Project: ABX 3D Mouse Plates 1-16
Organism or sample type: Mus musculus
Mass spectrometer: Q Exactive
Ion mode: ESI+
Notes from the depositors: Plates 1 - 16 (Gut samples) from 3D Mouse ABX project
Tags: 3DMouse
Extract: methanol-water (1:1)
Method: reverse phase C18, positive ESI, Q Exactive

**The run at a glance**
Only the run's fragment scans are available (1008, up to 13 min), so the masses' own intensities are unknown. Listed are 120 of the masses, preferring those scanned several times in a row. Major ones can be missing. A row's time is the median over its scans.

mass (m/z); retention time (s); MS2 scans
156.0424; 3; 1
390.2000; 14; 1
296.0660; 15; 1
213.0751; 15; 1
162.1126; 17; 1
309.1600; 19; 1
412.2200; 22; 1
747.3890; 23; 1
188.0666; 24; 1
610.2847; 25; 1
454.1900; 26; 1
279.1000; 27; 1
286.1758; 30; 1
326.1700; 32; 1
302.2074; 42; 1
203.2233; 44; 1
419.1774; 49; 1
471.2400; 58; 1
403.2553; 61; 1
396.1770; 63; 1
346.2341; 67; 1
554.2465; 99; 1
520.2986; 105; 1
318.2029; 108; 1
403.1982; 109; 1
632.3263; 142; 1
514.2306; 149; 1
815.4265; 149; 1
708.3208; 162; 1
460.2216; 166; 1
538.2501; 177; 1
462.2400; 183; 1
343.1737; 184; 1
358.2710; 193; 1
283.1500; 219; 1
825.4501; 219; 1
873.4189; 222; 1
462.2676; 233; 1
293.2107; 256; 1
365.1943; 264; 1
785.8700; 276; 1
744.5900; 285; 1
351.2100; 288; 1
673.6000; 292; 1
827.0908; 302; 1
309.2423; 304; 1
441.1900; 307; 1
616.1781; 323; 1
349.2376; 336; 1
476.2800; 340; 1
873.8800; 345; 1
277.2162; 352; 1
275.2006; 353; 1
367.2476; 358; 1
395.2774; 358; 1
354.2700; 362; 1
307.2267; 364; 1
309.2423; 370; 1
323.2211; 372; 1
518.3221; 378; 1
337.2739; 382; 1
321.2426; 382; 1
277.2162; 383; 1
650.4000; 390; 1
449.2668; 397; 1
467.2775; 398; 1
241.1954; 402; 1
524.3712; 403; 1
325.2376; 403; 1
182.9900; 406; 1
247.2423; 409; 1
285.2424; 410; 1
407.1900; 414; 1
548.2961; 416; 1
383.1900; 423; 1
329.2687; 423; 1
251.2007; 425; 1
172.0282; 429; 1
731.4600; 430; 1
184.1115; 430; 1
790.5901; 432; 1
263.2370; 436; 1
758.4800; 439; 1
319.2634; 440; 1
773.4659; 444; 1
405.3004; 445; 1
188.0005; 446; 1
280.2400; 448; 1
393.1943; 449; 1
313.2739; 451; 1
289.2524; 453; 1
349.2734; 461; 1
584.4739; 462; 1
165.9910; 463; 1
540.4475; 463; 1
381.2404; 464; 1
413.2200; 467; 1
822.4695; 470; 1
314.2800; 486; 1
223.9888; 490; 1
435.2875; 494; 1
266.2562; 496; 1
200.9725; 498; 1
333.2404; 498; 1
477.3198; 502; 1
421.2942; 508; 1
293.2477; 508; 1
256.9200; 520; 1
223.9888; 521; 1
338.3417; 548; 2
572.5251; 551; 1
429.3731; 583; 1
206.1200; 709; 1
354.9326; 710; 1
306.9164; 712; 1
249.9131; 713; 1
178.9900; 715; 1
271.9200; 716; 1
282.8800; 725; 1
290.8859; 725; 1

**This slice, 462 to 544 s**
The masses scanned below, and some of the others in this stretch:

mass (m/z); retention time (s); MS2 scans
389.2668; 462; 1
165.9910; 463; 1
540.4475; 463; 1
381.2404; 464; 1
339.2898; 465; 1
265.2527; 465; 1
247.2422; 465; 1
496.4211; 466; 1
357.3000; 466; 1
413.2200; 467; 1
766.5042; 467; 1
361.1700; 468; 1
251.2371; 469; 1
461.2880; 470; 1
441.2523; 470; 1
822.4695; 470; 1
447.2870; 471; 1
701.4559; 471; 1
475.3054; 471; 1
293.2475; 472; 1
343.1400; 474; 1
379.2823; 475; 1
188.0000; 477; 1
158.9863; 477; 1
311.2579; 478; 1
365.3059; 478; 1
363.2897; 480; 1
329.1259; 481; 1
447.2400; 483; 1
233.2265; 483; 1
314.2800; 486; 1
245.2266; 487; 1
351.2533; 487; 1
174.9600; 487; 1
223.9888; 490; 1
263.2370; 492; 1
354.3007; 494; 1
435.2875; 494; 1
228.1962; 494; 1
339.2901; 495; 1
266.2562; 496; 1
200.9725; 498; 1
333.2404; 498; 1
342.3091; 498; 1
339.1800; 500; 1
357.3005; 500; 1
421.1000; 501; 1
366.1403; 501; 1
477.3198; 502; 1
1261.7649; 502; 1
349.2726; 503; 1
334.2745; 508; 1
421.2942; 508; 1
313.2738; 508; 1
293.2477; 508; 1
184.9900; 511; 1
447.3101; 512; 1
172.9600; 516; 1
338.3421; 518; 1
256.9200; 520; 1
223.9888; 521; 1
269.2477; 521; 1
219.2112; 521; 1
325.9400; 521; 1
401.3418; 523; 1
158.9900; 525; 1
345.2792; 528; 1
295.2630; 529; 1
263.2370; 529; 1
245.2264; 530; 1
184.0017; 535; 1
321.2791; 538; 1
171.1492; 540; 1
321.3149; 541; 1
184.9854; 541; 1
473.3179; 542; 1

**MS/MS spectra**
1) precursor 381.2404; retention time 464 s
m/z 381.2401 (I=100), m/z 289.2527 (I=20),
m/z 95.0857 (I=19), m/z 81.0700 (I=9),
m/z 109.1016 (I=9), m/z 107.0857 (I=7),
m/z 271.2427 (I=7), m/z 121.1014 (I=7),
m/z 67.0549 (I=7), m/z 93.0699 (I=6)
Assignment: Small ions: 121.1014 C9H13+, 109.1016 C8H13+, 107.0857 C8H11+, 95.0857 C7H11+, 93.0699 C7H9+, 81.0700 C6H9+, 67.0549 C5H7+. Formula candidates: C23H34NaO3+ 0.21.

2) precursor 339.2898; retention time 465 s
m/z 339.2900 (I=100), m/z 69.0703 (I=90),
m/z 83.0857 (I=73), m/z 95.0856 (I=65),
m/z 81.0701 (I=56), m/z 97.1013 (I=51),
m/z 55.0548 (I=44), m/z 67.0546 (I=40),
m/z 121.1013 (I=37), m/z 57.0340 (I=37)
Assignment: The ion is C21H39O3+. Class: Glycerolipids.
Annotated peaks:
- m/z 339.2900 C21H39O3+ (precursor)
- m/z 121.1013 C9H13+
- m/z 97.1013 C7H13+
- m/z 95.0856 C7H11+
- m/z 83.0857 C6H11+
- m/z 81.0701 C6H9+
- m/z 69.0703 C5H9+
- m/z 67.0546 C5H7+
- m/z 57.0340 C3H5O+
- m/z 55.0548 C4H7+

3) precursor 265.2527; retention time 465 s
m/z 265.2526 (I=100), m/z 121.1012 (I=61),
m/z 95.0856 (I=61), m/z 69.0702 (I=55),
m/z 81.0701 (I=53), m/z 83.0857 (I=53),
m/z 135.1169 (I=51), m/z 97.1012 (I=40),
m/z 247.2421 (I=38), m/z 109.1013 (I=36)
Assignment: The ion is C18H33O+. Class: Fatty Acyls.
Annotated peaks:
- m/z 265.2526 C18H33O+ (precursor)
- m/z 247.2421 C18H31+ loss of H2O
- m/z 135.1169 C10H15+
- m/z 121.1012 C9H13+
- m/z 109.1013 C8H13+
- m/z 97.1012 C7H13+
- m/z 95.0856 C7H11+
- m/z 83.0857 C6H11+
- m/z 81.0701 C6H9+
- m/z 69.0702 C5H9+

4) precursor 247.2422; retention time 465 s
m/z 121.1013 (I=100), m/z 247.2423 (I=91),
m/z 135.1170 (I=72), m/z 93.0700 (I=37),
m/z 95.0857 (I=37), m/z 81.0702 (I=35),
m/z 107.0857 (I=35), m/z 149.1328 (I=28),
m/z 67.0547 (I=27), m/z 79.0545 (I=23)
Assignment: The ion is C18H31+.
Annotated peaks:
- m/z 247.2423 C18H31+ (precursor)
- m/z 149.1328 C11H17+ loss of C7H14
- m/z 135.1170 C10H15+
- m/z 121.1013 C9H13+
- m/z 107.0857 C8H11+
- m/z 95.0857 C7H11+
- m/z 93.0700 C7H9+
- m/z 81.0702 C6H9+
- m/z 79.0545 C6H7+
- m/z 67.0547 C5H7+

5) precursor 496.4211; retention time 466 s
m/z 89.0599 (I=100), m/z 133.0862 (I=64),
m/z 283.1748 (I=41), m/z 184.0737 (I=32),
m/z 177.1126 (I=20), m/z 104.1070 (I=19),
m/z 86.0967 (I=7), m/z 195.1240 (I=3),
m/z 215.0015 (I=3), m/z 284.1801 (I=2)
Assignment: Small ions: 133.0862 C6H13O3+, 104.1070 C5H14NO+, 89.0599 C4H9O2+, 86.0967 C5H12N+. Often a marker: 133.0862 (polyethylene glycol unit), 104.1070 (choline), 89.0599 (polyethylene glycol unit); isomers are possible.

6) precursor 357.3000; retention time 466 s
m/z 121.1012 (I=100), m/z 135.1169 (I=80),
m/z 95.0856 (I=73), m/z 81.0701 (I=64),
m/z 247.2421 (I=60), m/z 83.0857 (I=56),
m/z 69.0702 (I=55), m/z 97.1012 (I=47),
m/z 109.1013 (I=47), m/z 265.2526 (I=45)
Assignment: Tentatively the lipid MG 18:1 (C21H40O4, [M+H]+).
Annotated peaks:
- m/z 265.2526 C18H33O+ loss of C3H8O3
- m/z 247.2421 C18H31+
- m/z 135.1169 C10H15+
- m/z 121.1012 C9H13+
- m/z 109.1013 C8H13+
- m/z 97.1012 C7H13+
- m/z 95.0856 C7H11+
- m/z 83.0857 C6H11+
- m/z 81.0701 C6H9+
- m/z 69.0702 C5H9+

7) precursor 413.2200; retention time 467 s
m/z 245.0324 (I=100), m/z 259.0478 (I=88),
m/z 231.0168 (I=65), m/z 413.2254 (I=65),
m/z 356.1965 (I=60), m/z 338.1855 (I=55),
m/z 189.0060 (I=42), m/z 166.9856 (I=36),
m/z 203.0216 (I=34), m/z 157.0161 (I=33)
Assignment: Likely calcium adduct ion: CaC18H35N3O5+.

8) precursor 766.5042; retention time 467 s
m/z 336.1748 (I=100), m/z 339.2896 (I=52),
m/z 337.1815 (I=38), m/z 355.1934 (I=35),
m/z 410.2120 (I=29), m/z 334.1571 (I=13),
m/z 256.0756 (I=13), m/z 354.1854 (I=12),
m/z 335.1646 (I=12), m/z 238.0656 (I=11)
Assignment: Unassigned.

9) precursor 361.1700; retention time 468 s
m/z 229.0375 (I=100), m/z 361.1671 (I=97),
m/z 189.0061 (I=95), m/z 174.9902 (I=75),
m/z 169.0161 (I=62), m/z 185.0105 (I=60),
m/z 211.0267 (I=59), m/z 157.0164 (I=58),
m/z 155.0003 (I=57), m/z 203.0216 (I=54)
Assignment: Likely nickel adduct ion: NiC17H35O2S+.

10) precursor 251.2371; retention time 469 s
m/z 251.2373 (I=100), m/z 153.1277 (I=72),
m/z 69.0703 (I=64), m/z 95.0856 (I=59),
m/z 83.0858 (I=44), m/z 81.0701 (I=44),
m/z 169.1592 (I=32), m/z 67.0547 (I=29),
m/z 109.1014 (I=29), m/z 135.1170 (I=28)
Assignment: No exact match. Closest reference: FA 18:1 ([M+H-H2O]+ 265.2526), shifted by -14.0157 (-CH2). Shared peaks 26, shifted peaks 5. Ion formula C17H31O+. The formula is firmer than the structure.
Annotated peaks:
- m/z 251.2373 C17H31O+ (precursor)
- m/z 153.1277 C10H17O+ loss of C7H14
- m/z 135.1170 C10H15+
- m/z 109.1014 C8H13+
- m/z 95.0856 C7H11+
- m/z 83.0858 C6H11+
- m/z 81.0701 C6H9+
- m/z 69.0703 C5H9+
- m/z 67.0547 C5H7+

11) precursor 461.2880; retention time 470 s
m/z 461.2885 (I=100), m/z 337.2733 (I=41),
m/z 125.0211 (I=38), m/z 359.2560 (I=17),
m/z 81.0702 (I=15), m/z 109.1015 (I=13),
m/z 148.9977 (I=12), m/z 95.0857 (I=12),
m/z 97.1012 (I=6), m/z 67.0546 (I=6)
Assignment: C25H42NaO6+; most likely C25H42O6 as [M+Na]+. No structure assigned.
Annotated peaks:
- m/z 461.2885 C25H42NaO6+ (precursor)
- m/z 359.2560 C21H36NaO3+
- m/z 337.2733 C21H37O3+
- m/z 125.0211 C4H6NaO3+
- m/z 109.1015 C8H13+
- m/z 97.1012 C7H13+
- m/z 95.0857 C7H11+
- m/z 81.0702 C6H9+
- m/z 67.0546 C5H7+

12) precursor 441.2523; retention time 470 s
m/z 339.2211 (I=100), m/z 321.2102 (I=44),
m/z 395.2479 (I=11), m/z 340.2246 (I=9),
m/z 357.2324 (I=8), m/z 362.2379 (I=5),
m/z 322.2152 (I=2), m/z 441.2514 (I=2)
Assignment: Neutral losses: CH2O2 to 395.2479. Formula candidates: C21H37N4O4S+ 0.12.

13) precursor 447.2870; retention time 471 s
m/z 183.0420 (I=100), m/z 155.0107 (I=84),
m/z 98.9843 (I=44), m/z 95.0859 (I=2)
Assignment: Tentative composition C23H44O6P+. This ion alone may not settle the call.
Annotated peaks:
- m/z 183.0420 C5H12O5P+
- m/z 155.0107 C3H8O5P+
- m/z 98.9843 H4O4P+

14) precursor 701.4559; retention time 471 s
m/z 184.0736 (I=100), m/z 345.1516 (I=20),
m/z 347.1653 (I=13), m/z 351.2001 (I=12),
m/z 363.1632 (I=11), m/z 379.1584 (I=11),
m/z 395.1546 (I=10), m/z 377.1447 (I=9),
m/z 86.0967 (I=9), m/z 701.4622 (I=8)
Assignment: Small ions: 86.0967 C5H12N+.

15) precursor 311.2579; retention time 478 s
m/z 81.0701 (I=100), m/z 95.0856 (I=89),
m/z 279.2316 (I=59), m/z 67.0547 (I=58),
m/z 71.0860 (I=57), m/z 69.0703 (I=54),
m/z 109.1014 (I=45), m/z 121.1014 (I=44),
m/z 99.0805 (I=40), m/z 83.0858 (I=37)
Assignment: The ion is C19H35O3+.
Annotated peaks:
- m/z 279.2316 C18H31O2+ loss of CH4O
- m/z 121.1014 C9H13+
- m/z 109.1014 C8H13+
- m/z 99.0805 C6H11O+
- m/z 95.0856 C7H11+
- m/z 83.0858 C6H11+
- m/z 81.0701 C6H9+
- m/z 71.0860 C5H11+
- m/z 69.0703 C5H9+
- m/z 67.0547 C5H7+

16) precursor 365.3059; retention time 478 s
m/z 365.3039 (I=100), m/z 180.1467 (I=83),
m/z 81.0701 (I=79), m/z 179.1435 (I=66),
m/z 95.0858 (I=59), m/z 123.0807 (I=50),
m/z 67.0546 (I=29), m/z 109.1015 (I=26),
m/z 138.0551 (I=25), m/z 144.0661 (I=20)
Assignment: Tentative composition C23H41O3+.
Annotated peaks:
- m/z 365.3039 C23H41O3+ (precursor)
- m/z 179.1435 C12H19O+
- m/z 123.0807 C8H11O+
- m/z 109.1015 C8H13+
- m/z 95.0858 C7H11+
- m/z 81.0701 C6H9+
- m/z 67.0546 C5H7+

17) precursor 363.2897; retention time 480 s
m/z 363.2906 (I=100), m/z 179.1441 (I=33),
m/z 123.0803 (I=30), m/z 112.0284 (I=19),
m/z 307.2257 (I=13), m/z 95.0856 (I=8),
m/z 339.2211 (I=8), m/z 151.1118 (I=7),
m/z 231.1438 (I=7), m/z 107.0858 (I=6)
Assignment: The ion is C23H39O3+. Class: Fatty Acyls.
Annotated peaks:
- m/z 363.2906 C23H39O3+ (precursor)
- m/z 179.1441 C12H19O+
- m/z 151.1118 C10H15O+
- m/z 123.0803 C8H11O+
- m/z 107.0858 C8H11+
- m/z 95.0856 C7H11+

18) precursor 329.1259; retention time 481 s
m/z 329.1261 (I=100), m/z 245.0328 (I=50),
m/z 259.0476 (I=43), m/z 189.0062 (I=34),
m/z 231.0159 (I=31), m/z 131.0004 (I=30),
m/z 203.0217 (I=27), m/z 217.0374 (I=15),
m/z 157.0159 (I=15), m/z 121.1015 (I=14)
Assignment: Small ions: 121.1015 C9H13+.

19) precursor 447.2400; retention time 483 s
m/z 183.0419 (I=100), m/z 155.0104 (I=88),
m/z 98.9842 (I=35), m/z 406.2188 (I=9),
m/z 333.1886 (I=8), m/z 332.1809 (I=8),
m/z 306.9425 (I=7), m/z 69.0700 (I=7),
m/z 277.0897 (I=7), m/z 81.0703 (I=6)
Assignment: Small ions: 81.0703 C6H9+, 69.0700 C5H9+. Formula candidates: C20H42NaO5P2+ 0.19.

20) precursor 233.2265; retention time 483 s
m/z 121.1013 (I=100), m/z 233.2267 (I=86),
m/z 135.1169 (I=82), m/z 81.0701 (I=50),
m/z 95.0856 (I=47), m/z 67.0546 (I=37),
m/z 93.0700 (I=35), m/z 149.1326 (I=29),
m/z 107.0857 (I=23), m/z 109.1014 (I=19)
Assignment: The ion is C17H29+.
Annotated peaks:
- m/z 233.2267 C17H29+ (precursor)
- m/z 149.1326 C11H17+ loss of C6H12
- m/z 135.1169 C10H15+ loss of C7H14
- m/z 121.1013 C9H13+
- m/z 109.1014 C8H13+
- m/z 107.0857 C8H11+
- m/z 95.0856 C7H11+
- m/z 93.0700 C7H9+
- m/z 81.0701 C6H9+
- m/z 67.0546 C5H7+

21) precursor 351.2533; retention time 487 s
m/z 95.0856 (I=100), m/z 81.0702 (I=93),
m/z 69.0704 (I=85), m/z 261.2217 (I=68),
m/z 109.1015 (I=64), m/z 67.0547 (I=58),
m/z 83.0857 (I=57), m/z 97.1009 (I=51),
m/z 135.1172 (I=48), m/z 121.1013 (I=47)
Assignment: Tentatively the lipid MG 18:3;O (C21H36O5, [M+H-H2O]+).
Annotated peaks:
- m/z 261.2217 C18H29O+ loss of C3H6O3
- m/z 135.1172 C10H15+
- m/z 121.1013 C9H13+
- m/z 109.1015 C8H13+
- m/z 97.1009 C7H13+
- m/z 95.0856 C7H11+
- m/z 83.0857 C6H11+
- m/z 81.0702 C6H9+
- m/z 69.0704 C5H9+
- m/z 67.0547 C5H7+

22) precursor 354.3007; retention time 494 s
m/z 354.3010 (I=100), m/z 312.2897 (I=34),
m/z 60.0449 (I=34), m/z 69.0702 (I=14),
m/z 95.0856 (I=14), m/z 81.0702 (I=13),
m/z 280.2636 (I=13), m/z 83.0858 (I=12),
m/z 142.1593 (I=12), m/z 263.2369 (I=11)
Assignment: The ion is C21H40NO3+. Class: Fatty Acyls.
Annotated peaks:
- m/z 354.3010 C21H40NO3+ (precursor)
- m/z 312.2897 C19H38NO2+ loss of C2H2O
- m/z 280.2636 C18H34NO+ loss of C3H6O2
- m/z 263.2369 C18H31O+ loss of C3H9NO2
- m/z 142.1593 C9H20N+
- m/z 95.0856 C7H11+
- m/z 83.0858 C6H11+
- m/z 81.0702 C6H9+
- m/z 69.0702 C5H9+
- m/z 60.0449 C2H6NO+

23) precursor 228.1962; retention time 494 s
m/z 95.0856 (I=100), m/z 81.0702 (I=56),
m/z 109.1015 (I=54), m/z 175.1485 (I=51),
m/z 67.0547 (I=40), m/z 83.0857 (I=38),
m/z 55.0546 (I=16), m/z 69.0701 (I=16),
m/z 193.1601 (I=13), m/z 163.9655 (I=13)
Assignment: The ion is C13H26NO2+.
Annotated peaks:
- m/z 175.1485 C13H19+ loss of 2 H2O + NH3
- m/z 109.1015 C8H13+
- m/z 95.0856 C7H11+
- m/z 83.0857 C6H11+
- m/z 81.0702 C6H9+
- m/z 69.0701 C5H9+
- m/z 67.0547 C5H7+
- m/z 55.0546 C4H7+

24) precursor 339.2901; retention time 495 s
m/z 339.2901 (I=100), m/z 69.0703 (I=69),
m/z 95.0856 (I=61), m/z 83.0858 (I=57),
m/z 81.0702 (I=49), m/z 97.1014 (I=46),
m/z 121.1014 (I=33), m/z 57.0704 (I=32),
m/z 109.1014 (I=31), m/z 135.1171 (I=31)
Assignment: C21H39O3+; most likely C21H40O4 as [M+H-H2O]+. No structure assigned. Class: Glycerolipids.
Annotated peaks:
- m/z 339.2901 C21H39O3+ (precursor)
- m/z 135.1171 C10H15+
- m/z 121.1014 C9H13+
- m/z 109.1014 C8H13+
- m/z 97.1014 C7H13+
- m/z 95.0856 C7H11+
- m/z 83.0858 C6H11+
- m/z 81.0702 C6H9+
- m/z 69.0703 C5H9+
- m/z 57.0704 C4H9+

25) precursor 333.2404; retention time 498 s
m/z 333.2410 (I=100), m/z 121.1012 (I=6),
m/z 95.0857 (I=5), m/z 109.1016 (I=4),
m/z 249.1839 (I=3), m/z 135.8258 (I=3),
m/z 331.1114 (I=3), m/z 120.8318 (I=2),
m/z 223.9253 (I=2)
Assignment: Tentative composition C19H34NaO3+. This ion alone may not settle the call.
Annotated peaks:
- m/z 333.2410 C19H34NaO3+ (precursor)
- m/z 249.1839 C14H26NaO2+ loss of C5H8O
- m/z 121.1012 C9H13+
- m/z 109.1016 C8H13+
- m/z 95.0857 C7H11+

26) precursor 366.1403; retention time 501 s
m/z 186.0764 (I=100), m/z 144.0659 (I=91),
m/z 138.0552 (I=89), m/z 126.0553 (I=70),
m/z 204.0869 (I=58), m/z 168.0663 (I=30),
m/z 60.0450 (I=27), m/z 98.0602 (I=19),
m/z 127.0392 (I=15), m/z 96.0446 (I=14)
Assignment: The ion is C14H24NO10+. Class: Organooxygen compounds.
Annotated peaks:
- m/z 204.0869 C8H14NO5+
- m/z 186.0764 C8H12NO4+
- m/z 168.0663 C8H10NO3+
- m/z 144.0659 C6H10NO3+
- m/z 138.0552 C7H8NO2+
- m/z 127.0392 C6H7O3+
- m/z 126.0553 C6H8NO2+
- m/z 98.0602 C5H8NO+
- m/z 96.0446 C5H6NO+
- m/z 60.0450 C2H6NO+

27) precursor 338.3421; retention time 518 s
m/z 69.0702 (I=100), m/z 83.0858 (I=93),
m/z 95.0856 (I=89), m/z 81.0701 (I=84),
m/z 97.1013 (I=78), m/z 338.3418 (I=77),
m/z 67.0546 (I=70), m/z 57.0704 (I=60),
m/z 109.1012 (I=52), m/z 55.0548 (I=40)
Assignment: C22H43NO, seen as [M+H]+: FA 22:1 amide. Class: fatty acid amide.
Annotated peaks:
- m/z 338.3418 C22H44NO+ (precursor)
- m/z 109.1012 C8H13+
- m/z 97.1013 C7H13+
- m/z 95.0856 C7H11+
- m/z 83.0858 C6H11+
- m/z 81.0701 C6H9+
- m/z 69.0702 C5H9+
- m/z 67.0546 C5H7+
- m/z 57.0704 C4H9+
- m/z 55.0548 C4H7+

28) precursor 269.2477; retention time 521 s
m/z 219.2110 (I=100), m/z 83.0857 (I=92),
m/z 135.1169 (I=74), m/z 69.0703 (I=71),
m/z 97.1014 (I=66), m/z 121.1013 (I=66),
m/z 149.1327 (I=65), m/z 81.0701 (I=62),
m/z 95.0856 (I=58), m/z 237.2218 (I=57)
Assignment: The ion is C17H33O2+. Class: Fatty Acyls.
Chance of each structure for C17H34O3 [M+H-H2O]+:
- 0.07 methyl 7-hydroxyhexadecanoate, CCCCCCCCCC(O)CCCCCC(=O)OC
- 0.07 methyl 10-hydroxyhexadecanoate, CCCCCCC(O)CCCCCCCCC(=O)OC
- 0.06 methyl 8-hydroxyhexadecanoate, CCCCCCCCC(O)CCCCCCC(=O)OC
- 0.05 methyl 6-hydroxyhexadecanoate, CCCCCCCCCCC(O)CCCCC(=O)OC
- 0.03 methyl 9-hydroxyhexadecanoate, CCCCCCCC(O)CCCCCCCC(=O)OC
- 0.72 other
Annotated peaks:
- m/z 237.2218 C16H29O+ loss of CH4O
- m/z 219.2110 C16H27+
- m/z 135.1169 C10H15+
- m/z 121.1013 C9H13+
- m/z 97.1014 C7H13+
- m/z 95.0856 C7H11+
- m/z 83.0857 C6H11+
- m/z 81.0701 C6H9+
- m/z 69.0703 C5H9+

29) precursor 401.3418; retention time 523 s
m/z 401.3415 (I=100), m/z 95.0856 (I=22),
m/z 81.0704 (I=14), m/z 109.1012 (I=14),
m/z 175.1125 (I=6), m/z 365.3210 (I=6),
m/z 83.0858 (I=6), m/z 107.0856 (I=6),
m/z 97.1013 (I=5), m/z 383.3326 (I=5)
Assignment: The ion is C27H45O2+. Class: Steroids and steroid derivatives.
Annotated peaks:
- m/z 401.3415 C27H45O2+ (precursor)
- m/z 383.3326 C27H43O+ loss of H2O
- m/z 365.3210 C27H41+ loss of 2 H2O
- m/z 175.1125 C12H15O+
- m/z 109.1012 C8H13+
- m/z 107.0856 C8H11+
- m/z 97.1013 C7H13+
- m/z 95.0856 C7H11+
- m/z 83.0858 C6H11+
- m/z 81.0704 C6H9+

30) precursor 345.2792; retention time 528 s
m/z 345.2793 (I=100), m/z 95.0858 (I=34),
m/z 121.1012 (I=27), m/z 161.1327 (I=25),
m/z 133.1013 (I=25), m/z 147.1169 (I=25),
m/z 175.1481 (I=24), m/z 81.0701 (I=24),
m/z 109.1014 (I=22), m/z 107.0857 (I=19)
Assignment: The ion is C23H37O2+.
Annotated peaks:
- m/z 345.2793 C23H37O2+ (precursor)
- m/z 175.1481 C13H19+
- m/z 161.1327 C12H17+
- m/z 147.1169 C11H15+
- m/z 133.1013 C10H13+
- m/z 121.1012 C9H13+
- m/z 109.1014 C8H13+
- m/z 107.0857 C8H11+
- m/z 95.0858 C7H11+
- m/z 81.0701 C6H9+

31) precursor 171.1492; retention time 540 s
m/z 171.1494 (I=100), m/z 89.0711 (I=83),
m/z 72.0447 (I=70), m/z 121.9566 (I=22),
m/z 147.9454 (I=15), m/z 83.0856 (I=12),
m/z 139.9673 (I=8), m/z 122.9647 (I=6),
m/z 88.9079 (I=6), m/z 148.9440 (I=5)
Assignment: C9H19N2O+; most likely C9H18N2O as [M+H]+. No structure assigned.
Chance of each structure for C9H18N2O [M+H]+:
- 0.49 3-Cyclohexyl-1,1-dimethylurea, CN(C)C(=O)NC1CCCCC1
- 0.51 other
Annotated peaks:
- m/z 171.1494 C9H19N2O+ (precursor)
- m/z 89.0711 C3H9N2O+ loss of C6H10
- m/z 83.0856 C6H11+ loss of C3H8N2O
- m/z 72.0447 C3H6NO+ loss of C6H13N

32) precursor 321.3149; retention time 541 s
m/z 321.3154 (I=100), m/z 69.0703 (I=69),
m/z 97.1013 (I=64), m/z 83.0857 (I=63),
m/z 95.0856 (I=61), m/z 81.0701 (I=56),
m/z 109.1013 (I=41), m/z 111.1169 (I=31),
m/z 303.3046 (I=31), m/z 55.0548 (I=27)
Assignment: The ion is C22H41O+. Class: Fatty Acyls.
Annotated peaks:
- m/z 321.3154 C22H41O+ (precursor)
- m/z 303.3046 C22H39+ loss of H2O
- m/z 111.1169 C8H15+
- m/z 109.1013 C8H13+
- m/z 97.1013 C7H13+
- m/z 95.0856 C7H11+
- m/z 83.0857 C6H11+
- m/z 81.0701 C6H9+
- m/z 69.0703 C5H9+
- m/z 55.0548 C4H7+

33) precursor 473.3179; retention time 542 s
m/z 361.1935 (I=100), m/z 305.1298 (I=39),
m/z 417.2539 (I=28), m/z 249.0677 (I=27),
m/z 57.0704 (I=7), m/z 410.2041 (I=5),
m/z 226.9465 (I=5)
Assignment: C29H46O3P+; most likely C29H45O3P as [M+H]+. No structure assigned. Class: Benzene and substituted derivatives.
Chance of each structure for C29H45O3P [M+H]+:
- 0.25 CC(C)(C)c1ccc(OP(C)(=O)Oc2ccc(C(C)(C)C)cc2C(C)(C)C)c(C(C)(C)C)c1
- 0.14 bis(2,4-ditert-butylphenyl) methyl phosphite, COP(Oc1ccc(C(C)(C)C)cc1C(C)(C)C)Oc1ccc(C(C)(C)C)cc1C(C)(C)C
- 0.11 Cc1cc(C(C)(C)C)c(OP(O)Oc2ccc(C(C)(C)C)cc2C(C)(C)C)c(C(C)(C)C)c1
- 0.50 other
Annotated peaks:
- m/z 361.1935 C21H30O3P+
- m/z 305.1298 C17H22O3P+
- m/z 249.0677 C13H14O3P+
- m/z 57.0704 C4H9+

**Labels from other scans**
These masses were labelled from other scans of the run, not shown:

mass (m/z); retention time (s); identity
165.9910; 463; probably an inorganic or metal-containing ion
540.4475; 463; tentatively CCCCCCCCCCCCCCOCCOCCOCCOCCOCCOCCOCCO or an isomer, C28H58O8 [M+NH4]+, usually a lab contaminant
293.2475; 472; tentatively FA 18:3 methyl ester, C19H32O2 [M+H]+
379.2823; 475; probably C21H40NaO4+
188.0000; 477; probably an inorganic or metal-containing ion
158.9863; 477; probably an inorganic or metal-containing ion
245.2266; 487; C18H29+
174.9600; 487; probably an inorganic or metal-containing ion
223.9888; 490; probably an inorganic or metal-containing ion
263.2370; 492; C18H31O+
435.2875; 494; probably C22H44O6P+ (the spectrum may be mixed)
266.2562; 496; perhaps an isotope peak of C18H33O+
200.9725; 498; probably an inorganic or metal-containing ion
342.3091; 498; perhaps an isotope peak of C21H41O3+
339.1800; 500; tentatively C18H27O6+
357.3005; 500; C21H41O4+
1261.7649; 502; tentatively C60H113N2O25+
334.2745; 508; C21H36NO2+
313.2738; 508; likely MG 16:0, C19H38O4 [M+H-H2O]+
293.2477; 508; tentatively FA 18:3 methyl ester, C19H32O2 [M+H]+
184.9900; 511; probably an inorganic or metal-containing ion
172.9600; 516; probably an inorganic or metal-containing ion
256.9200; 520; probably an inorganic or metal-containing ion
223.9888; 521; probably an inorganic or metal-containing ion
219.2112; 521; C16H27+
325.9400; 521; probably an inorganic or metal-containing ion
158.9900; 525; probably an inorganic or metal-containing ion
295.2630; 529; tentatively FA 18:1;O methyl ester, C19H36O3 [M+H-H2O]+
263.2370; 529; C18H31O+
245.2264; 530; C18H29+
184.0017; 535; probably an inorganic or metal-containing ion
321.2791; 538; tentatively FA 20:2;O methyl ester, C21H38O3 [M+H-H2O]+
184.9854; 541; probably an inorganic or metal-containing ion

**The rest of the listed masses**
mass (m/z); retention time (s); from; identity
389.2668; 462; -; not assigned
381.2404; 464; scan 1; not assigned
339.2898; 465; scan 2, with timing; probably [M+H-H2O]+ of the molecule that gives 357.3000 (tentatively MG 18:1)
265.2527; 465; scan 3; C18H33O+
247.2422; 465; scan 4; C18H31+
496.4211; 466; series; probably a PEG-type polymer or detergent, one of a series with steps of C2H4O
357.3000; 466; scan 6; tentatively MG 18:1, C21H40O4 [M+H]+
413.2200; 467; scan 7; probably a calcium adduct ion
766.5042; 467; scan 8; not assigned
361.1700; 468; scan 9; probably a nickel adduct ion
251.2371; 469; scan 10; C17H31O+
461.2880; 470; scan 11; probably C25H42O6 [M+Na]+
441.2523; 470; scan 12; not assigned
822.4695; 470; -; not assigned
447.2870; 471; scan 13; tentatively C23H44O6P+
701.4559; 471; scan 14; not assigned
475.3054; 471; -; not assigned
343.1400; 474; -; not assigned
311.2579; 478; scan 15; C19H35O3+
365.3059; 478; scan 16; tentatively C23H41O3+
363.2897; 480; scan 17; C23H39O3+
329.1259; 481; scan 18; not assigned
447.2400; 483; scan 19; not assigned
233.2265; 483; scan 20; C17H29+
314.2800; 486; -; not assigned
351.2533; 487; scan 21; tentatively MG 18:3;O, C21H36O5 [M+H-H2O]+
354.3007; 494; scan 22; C21H40NO3+
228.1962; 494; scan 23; C13H26NO2+
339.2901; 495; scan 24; probably C21H40O4 [M+H-H2O]+
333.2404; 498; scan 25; tentatively C19H34NaO3+
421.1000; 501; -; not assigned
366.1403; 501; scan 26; C14H24NO10+
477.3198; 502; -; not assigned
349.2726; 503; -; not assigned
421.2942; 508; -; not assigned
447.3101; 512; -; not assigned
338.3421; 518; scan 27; putatively FA 22:1 amide, C22H43NO [M+H]+, usually a lab contaminant
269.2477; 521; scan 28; C17H33O2+
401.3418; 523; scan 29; C27H45O2+
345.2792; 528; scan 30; C23H37O2+
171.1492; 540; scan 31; probably C9H18N2O [M+H]+
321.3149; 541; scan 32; C22H41O+
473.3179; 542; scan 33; probably C29H45O3P [M+H]+

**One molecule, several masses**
- At 466 s, 2 masses probably come from one molecule, tentatively MG 18:1 (C21H40O4): 357.3000 [M+H]+ and 339.2898 [M+H-H2O]+.